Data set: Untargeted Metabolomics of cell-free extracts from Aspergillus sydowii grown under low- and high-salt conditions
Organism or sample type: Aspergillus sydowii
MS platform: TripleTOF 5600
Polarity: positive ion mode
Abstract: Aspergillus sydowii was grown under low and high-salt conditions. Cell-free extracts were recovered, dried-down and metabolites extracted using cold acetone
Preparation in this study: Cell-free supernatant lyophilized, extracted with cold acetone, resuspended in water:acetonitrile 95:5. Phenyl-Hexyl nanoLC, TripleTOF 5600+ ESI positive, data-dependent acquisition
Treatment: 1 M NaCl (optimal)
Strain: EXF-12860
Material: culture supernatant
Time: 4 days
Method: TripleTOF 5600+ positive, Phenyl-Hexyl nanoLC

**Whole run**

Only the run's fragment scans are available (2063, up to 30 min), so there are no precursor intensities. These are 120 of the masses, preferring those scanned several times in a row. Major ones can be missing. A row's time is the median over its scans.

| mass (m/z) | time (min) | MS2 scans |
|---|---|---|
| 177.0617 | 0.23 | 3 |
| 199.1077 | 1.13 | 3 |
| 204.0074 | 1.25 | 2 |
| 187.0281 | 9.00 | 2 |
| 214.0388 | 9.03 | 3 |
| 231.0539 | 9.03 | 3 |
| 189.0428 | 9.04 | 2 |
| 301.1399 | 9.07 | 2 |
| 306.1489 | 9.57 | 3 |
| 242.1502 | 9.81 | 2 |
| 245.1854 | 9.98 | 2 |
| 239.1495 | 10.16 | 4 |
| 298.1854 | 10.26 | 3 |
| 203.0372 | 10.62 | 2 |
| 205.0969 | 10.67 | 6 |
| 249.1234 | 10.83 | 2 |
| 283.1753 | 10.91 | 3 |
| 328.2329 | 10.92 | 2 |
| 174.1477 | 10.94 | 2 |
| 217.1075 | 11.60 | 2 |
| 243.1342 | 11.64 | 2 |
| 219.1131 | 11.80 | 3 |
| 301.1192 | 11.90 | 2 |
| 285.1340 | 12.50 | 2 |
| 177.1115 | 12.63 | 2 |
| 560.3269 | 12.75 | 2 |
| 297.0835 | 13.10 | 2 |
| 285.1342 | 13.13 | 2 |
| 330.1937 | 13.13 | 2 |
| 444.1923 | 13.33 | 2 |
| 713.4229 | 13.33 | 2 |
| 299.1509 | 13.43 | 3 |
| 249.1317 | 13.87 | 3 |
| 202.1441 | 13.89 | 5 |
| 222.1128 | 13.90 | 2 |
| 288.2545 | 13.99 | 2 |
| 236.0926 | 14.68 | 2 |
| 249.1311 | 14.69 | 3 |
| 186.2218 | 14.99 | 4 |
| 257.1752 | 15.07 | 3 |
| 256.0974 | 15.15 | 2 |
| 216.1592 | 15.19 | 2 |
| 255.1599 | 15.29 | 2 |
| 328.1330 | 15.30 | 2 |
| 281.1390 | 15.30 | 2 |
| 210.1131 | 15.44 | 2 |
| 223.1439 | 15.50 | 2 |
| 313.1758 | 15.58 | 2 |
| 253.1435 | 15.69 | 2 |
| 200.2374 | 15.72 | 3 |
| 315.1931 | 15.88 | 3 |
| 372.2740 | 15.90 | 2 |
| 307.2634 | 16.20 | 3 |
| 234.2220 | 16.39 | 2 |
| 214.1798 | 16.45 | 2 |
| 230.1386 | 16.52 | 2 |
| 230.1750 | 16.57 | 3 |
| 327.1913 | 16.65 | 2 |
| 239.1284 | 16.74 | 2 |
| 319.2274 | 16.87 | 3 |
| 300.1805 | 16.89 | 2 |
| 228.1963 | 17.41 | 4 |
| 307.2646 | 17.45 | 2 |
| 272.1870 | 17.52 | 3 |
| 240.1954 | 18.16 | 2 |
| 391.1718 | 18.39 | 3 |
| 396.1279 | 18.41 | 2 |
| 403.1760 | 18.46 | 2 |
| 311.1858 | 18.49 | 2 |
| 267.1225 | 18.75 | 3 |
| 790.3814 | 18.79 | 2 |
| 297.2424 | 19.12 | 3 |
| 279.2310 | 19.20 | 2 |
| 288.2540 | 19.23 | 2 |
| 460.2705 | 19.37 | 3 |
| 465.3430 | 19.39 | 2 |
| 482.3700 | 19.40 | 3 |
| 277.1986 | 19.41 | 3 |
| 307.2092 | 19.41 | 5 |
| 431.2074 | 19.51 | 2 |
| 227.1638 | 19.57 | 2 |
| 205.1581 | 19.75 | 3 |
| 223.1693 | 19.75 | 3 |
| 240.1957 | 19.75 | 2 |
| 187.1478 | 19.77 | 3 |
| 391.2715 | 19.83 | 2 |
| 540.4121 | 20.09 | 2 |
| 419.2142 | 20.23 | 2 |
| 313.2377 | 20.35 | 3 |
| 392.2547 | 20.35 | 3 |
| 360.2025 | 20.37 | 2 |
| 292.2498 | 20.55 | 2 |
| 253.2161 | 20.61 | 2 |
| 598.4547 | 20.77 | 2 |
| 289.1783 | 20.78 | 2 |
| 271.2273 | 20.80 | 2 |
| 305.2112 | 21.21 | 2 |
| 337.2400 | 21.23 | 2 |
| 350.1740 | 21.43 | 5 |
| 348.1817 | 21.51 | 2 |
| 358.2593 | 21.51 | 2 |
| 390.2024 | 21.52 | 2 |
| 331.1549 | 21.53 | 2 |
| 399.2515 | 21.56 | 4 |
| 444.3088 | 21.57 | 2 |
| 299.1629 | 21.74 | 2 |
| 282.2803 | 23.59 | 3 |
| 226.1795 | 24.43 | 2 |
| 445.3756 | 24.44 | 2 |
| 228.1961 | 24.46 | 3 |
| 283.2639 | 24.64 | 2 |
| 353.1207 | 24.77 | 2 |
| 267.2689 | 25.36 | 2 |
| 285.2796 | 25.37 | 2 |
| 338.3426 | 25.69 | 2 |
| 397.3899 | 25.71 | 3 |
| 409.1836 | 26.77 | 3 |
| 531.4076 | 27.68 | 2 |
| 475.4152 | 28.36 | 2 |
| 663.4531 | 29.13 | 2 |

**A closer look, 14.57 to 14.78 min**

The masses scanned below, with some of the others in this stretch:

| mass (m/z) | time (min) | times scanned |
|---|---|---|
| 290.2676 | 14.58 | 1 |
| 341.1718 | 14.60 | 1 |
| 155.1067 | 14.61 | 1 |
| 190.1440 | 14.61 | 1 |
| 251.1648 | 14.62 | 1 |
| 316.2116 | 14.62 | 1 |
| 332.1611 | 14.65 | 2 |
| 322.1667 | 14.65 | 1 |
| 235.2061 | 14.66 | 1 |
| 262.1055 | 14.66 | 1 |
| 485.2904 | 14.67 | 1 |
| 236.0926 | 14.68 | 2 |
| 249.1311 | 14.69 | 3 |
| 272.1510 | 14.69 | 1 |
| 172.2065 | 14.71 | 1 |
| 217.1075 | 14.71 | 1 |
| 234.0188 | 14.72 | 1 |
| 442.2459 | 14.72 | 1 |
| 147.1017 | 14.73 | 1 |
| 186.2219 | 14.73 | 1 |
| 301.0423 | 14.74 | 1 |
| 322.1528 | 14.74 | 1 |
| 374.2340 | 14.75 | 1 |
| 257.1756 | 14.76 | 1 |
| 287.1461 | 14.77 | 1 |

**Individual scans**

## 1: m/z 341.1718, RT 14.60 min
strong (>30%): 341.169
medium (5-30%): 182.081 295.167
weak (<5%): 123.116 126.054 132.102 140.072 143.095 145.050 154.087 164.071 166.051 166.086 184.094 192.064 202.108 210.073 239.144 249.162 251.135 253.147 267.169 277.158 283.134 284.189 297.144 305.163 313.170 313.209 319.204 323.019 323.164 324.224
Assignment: Ion formula C16H25N2O6+; adduct and structure open. Likely class: Carboxylic acids and derivatives.
Fragment ions: 341.169 C16H25N2O6+ precursor | 297.144 C14H21N2O5+ (C2H4O lost) | 295.167 C15H23N2O4+ (CH2O2 lost) | 267.169 C14H23N2O3+ (C2H2O3 lost) | 249.162 C14H21N2O2+ (C2H4O4 lost) | 202.108 C9H16NO4+ | 182.081 C9H12NO3+ | 166.086 C9H12NO2+ | 166.051 C8H8NO3+ | 164.071 C9H10NO2+ | 154.087 C8H12NO2+ | 145.050 C6H9O4+ | 123.116 C9H15+

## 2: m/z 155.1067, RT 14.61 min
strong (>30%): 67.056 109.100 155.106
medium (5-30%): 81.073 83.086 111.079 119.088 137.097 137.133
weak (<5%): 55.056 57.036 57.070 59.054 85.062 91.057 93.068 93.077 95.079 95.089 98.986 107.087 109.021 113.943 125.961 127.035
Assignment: Likely formula C9H14O2 ([M+H]+, ion C9H15O2+). A better scan would help confirm this.
Fragment ions: 155.106 C9H15O2+ precursor | 137.097 C9H13O+ (H2O lost) | 109.100 C8H13+ (CH2O2 lost) | 83.086 C6H11+ (C3H4O2 lost) | 67.056 C5H7+ (C4H8O2 lost)

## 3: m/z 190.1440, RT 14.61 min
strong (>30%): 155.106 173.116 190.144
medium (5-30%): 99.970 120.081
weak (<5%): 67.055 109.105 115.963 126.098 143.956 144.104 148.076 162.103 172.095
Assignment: Best ion formula, uncertain: C9H20NO3+. A better scan would help confirm this.
Fragment ions: 190.144 C9H20NO3+ precursor | 155.106 C9H15O2+ (H2O + NH3 lost) | 120.081 C8H10N+

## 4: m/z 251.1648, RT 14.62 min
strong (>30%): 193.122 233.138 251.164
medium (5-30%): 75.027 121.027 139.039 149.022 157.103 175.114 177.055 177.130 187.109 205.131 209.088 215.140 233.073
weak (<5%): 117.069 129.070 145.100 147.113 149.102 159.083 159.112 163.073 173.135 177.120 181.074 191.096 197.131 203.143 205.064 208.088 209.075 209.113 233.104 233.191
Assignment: Likely formula C15H22O3 ([M+H]+, ion C15H23O3+).

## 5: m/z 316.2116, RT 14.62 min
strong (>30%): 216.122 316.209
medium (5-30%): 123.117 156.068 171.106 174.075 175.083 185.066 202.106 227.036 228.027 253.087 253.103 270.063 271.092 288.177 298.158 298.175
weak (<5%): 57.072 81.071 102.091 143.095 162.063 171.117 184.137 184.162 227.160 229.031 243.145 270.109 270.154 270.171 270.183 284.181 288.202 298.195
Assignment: By mass alone: 171.117 C13H15+, 123.117 C9H15+, 81.071 C6H9+.

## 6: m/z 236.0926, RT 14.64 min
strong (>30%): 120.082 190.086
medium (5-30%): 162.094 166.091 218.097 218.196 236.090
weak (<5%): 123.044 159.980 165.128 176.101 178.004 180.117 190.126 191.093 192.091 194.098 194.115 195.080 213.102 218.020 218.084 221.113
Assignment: Losses from the precursor: CH2O2 to 190.086. Candidate ion formulas, none certain: C12H14NO4+ 0.97. The first would be C12H13NO4 as [M+H]+. Assuming C12H14NO4+: fragment formulas: 190.086 C11H12NO2+, 120.082 C8H10N+.

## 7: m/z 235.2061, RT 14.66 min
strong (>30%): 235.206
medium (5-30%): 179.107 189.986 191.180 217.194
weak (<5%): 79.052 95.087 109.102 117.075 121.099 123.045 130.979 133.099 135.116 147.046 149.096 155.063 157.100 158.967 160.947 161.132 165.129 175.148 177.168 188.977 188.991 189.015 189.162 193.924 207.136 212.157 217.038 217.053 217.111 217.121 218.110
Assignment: Ion formula C16H27O+; adduct and structure open.
Fragment ions: 235.206 C16H27O+ precursor | 217.194 C16H25+ (H2O lost) | 191.180 C14H23+ (C2H4O lost) | 175.148 C13H19+ (C3H8O lost) | 161.132 C12H17+ (C4H10O lost) | 135.116 C10H15+ | 109.102 C8H13+ | 95.087 C7H11+
Structure candidates for C16H26O [M+H]+, most likely first: CC(C)C1OC2CCCCC2C2=CCCCC21 (0.14) | CCCC1OC2CCCCC2C2=CCCCC21 (0.11) | 2-butyl-4-prop-2-enyl-1-oxaspiro[4.5]dec-3-ene, C=CCC1=CC(CCCC)OC12CCCCC2 (0.09) | C=C1CC2(C)OC3(CC2C(C)C)C(C)CCC13 (0.03) | something else (0.63)

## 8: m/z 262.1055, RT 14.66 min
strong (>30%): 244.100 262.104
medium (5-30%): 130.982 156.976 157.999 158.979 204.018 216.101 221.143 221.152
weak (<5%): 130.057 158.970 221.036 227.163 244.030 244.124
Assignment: Best ion formula, uncertain: C12H17NNaO4+. A better scan would help confirm this.

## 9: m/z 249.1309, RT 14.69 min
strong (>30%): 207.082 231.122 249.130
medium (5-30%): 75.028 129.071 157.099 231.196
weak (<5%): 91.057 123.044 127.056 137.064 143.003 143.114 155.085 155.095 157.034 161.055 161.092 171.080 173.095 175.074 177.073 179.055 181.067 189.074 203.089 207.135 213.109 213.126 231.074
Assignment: Best ion formula, uncertain: C15H21OS+.
Fragment ions: 249.130 C15H21OS+ precursor | 231.122 C15H19S+ (H2O lost) | 207.082 C12H15OS+ (C3H6 lost) | 203.089 C13H15S+ (C2H6O lost) | 155.085 C12H11+ | 129.071 C10H9+ | 91.057 C4H11S+ | 75.028 C3H7S+

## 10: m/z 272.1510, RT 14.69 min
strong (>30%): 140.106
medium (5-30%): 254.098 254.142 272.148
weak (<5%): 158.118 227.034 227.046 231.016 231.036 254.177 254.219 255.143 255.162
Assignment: Unassigned.

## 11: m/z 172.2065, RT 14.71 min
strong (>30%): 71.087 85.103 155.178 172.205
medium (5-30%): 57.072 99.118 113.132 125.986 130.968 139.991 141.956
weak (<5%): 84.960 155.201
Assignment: Best ion formula, uncertain: C11H26N+. A better scan would help confirm this.

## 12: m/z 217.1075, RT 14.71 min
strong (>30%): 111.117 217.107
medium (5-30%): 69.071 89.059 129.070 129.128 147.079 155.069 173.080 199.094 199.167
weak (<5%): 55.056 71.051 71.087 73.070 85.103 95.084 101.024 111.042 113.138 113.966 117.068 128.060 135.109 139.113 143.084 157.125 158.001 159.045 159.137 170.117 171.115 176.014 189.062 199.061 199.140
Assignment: Best ion formula, uncertain: C10H17O5+. This spectrum alone may not be enough to confirm it.
Fragment ions: 217.107 C10H17O5+ precursor | 173.080 C8H13O4+ (C2H4O lost) | 129.128 C8H17O+ (C2O4 lost) | 111.117 C8H15+ | 89.059 C4H9O2+ | 69.071 C5H9+
Structure candidates, most likely first: Lactone G (AA-DEG), O=C1CCCCC(=O)OCCOCCO1 as [M+H]+ (0.20) | bis(2-hydroxyethyl) hexanedioate, O=C(CCCCC(=O)OCCO)OCCO as [M+H-H2O]+ (0.06) | something else (0.74)

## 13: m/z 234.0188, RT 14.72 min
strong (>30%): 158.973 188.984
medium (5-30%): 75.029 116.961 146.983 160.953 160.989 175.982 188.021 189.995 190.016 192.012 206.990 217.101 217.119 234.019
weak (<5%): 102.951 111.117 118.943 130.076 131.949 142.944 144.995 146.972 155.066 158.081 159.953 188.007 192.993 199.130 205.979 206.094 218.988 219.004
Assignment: Likely inorganic or metal-containing ion. A better scan would help confirm this.

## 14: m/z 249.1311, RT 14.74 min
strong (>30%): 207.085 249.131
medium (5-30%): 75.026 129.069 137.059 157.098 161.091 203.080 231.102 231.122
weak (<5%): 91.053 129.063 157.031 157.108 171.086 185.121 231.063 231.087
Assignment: Losses from the precursor: H2O to 231.122, C3H6 to 207.085. Candidate ion formulas, none certain: C15H21OS+ 0.42.

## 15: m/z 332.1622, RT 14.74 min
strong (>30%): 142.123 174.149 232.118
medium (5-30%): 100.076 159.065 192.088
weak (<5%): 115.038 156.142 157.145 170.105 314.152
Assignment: Best ion formula, uncertain: C17H22N3O4+. A better scan would help confirm this.
Fragment ions: 159.065 C7H11O4+ | 142.123 C8H16NO+ | 115.038 C5H7O3+ | 100.076 C5H10NO+

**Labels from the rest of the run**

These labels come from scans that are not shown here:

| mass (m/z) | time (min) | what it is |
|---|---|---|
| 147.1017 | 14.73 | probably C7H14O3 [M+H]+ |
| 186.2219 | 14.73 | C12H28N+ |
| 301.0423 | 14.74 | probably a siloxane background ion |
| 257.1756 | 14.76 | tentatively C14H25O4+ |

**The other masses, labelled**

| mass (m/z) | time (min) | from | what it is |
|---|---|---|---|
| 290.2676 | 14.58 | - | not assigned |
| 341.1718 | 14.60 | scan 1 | C16H25N2O6+ |
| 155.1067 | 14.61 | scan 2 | probably C9H14O2 [M+H]+ |
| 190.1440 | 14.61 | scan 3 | tentatively C9H20NO3+ |
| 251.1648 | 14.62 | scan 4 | probably C15H22O3 [M+H]+ |
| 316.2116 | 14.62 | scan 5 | not assigned |
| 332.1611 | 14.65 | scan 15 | tentatively C17H22N3O4+ |
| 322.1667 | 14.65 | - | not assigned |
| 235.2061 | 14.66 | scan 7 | C16H27O+ |
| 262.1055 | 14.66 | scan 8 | tentatively C12H17NNaO4+ |
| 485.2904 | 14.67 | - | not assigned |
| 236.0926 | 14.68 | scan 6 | not assigned |
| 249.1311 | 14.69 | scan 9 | tentatively C15H21OS+ |
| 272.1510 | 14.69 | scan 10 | not assigned |
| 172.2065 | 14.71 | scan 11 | tentatively C11H26N+ |
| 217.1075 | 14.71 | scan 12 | tentatively C10H17O5+ |
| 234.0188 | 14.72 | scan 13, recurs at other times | probably an inorganic or metal-containing ion (perhaps background, or a peak's tail) |
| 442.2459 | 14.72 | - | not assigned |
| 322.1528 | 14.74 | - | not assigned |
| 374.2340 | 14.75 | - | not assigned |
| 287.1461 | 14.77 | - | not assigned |